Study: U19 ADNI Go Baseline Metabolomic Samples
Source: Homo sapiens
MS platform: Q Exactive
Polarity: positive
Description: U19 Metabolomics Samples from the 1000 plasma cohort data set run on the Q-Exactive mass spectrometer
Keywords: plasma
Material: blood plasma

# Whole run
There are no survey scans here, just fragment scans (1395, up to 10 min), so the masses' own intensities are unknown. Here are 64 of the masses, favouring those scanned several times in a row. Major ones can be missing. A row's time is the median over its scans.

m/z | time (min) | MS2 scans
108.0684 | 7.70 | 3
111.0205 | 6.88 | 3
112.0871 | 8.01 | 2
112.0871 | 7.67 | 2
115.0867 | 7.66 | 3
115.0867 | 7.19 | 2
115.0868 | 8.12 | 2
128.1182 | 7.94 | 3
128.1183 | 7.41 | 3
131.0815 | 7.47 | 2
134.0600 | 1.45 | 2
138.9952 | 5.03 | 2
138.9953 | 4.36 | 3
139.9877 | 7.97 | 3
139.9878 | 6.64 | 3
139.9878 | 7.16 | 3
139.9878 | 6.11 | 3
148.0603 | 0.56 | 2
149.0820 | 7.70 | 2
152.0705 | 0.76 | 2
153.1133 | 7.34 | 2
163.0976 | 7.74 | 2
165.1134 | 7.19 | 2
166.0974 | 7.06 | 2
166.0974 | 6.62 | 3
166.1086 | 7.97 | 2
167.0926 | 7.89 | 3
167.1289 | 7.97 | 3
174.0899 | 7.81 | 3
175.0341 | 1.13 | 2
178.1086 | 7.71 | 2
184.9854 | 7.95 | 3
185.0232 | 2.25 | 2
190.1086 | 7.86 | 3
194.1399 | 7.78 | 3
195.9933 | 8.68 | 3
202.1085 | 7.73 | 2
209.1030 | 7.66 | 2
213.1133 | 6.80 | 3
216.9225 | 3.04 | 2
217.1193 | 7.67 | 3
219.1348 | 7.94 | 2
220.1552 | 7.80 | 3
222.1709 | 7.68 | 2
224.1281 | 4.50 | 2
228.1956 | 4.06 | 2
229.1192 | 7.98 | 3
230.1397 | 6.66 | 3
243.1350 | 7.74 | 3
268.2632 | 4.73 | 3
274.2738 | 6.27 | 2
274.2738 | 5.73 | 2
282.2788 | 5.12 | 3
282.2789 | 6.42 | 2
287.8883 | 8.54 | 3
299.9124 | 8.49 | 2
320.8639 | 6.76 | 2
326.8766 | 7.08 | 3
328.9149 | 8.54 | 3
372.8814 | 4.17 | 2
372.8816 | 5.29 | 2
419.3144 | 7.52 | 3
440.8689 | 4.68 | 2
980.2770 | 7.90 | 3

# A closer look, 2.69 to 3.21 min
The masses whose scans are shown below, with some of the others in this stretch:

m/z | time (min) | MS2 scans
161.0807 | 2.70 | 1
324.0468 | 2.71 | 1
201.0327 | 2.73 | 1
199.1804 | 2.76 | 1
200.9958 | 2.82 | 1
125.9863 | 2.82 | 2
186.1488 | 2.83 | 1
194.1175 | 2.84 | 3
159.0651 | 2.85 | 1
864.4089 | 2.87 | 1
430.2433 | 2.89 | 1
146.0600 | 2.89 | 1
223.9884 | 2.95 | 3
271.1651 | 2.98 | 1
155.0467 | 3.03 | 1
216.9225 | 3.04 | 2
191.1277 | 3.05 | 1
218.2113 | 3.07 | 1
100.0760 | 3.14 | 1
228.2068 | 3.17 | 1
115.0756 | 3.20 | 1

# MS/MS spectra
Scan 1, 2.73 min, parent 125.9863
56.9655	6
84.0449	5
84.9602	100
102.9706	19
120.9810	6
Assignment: Likely calcium adduct ion: CaC3H4NO2+. Confidence 0.65.

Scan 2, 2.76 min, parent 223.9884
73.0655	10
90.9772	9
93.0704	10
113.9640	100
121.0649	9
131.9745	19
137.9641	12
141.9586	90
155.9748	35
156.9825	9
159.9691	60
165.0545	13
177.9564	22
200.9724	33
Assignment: Reads as inorganic or metal-containing ion. Confidence 0.80.

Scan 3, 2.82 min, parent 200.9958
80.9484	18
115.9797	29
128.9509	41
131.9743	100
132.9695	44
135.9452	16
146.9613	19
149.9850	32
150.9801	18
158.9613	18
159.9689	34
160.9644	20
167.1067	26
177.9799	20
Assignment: Reads as inorganic or metal-containing ion. Confidence 0.80.

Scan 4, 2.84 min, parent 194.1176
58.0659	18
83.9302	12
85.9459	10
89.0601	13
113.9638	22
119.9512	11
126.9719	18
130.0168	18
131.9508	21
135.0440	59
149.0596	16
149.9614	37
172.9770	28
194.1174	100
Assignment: The ion is C11H16NO2+. A better scan would help confirm this.

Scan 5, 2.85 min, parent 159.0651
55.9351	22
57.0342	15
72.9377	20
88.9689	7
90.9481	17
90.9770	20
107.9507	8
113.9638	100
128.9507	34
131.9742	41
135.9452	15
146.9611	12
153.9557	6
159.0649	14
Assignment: The ion is C7H11O4+. May be an in-source fragment. Some main peaks are unassigned, so the spectrum may be mixed.

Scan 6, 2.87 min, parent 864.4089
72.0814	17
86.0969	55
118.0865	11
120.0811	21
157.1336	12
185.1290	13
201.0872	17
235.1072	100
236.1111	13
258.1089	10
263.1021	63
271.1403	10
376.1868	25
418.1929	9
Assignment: Ion C38H58N9O14+, likely [M+H]+ of C38H57N9O14; structure open. Confidence 0.74.
Possible structures for C38H57N9O14 [M+H]+ (probability): 17% CC(C)CC(NC(=O)C(Cc1ccccc1)NC(=O)C(N)CC(=O)O)C(=O)NC(C)C(=O)NC(CCC(=O)O)C(=O)NCC(=O)NCC(=O)NCC(=O)NC(C(=O)O)C(C)C (in silico) | 83% something else
Peak formulas, by exact mass: 376.1868 = C19H26N3O5+ | 271.1403 = C11H19N4O4+ | 263.1021 = C13H15N2O4+ | 235.1072 = C12H15N2O3+ | 201.0872 = C8H13N2O4+ | 185.1290 = C9H17N2O2+ | 157.1336 = C8H17N2O+ | 120.0811 = C8H10N+ | 118.0865 = C5H12NO2+ | 86.0969 = C5H12N+ | 72.0814 = C4H10N+

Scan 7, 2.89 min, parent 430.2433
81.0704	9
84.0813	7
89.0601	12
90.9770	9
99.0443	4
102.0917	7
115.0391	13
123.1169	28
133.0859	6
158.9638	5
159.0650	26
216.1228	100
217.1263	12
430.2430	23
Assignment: Likely COC(=O)CCC(=O)OCCN1C(C)(C)CC(OC(=O)CCC(=O)OC)CC1(C)C (C21H35NO8, [M+H]+). Confidence 0.77. Likely class: Carboxylic acids and derivatives.
Possible structures for C21H35NO8 [M+H]+ (probability): 77% COC(=O)CCC(=O)OCCN1C(C)(C)CC(OC(=O)CCC(=O)OC)CC1(C)C | 23% something else
Peak formulas, by exact mass: 430.2430 = C21H36NO8+ precursor | 216.1228 = C10H18NO4+ | 159.0650 = C7H11O4+ | 133.0859 = C6H13O3+ | 123.1169 = C9H15+ | 115.0391 = C5H7O3+ | 102.0917 = C5H12NO+ | 99.0443 = C5H7O2+ | 89.0601 = C4H9O2+ | 84.0813 = C5H10N+ tetrahydropyridinium (piperidine type) | 81.0704 = C6H9+

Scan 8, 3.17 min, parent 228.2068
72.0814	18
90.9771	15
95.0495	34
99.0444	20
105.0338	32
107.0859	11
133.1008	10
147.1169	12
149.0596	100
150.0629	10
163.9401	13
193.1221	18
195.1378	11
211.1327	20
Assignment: Ion formula probably C12H26N3O+. A better scan would help confirm this. Some main peaks are unassigned, so the spectrum may be mixed.

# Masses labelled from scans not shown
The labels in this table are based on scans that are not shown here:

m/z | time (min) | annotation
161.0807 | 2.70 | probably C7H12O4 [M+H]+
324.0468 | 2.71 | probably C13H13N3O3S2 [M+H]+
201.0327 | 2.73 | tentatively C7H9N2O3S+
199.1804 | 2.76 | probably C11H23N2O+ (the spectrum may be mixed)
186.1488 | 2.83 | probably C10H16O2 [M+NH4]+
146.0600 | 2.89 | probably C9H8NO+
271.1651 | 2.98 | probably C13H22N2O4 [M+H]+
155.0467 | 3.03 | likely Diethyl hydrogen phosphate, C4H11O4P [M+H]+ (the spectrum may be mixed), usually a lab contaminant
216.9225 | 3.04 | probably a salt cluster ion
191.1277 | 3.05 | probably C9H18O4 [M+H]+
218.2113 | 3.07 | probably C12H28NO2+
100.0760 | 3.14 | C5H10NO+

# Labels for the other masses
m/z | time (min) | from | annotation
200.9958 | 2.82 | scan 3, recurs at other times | probably an inorganic or metal-containing ion (perhaps background, or a peak's tail)
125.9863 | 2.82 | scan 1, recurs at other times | probably a calcium adduct ion (perhaps background, or a peak's tail)
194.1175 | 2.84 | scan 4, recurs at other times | probably C11H16NO2+ (perhaps background, or a peak's tail)
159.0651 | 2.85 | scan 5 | probably C7H11O4+ (the spectrum may be mixed)
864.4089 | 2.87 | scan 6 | probably C38H57N9O14 [M+H]+
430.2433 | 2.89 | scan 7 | likely COC(=O)CCC(=O)OCCN1C(C)(C)CC(OC(=O)CCC(=O)OC)CC1(C)C, C21H35NO8 [M+H]+, usually a lab contaminant
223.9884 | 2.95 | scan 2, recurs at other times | probably an inorganic or metal-containing ion (perhaps background, or a peak's tail)
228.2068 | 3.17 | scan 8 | tentatively C12H26N3O+ (the spectrum may be mixed)
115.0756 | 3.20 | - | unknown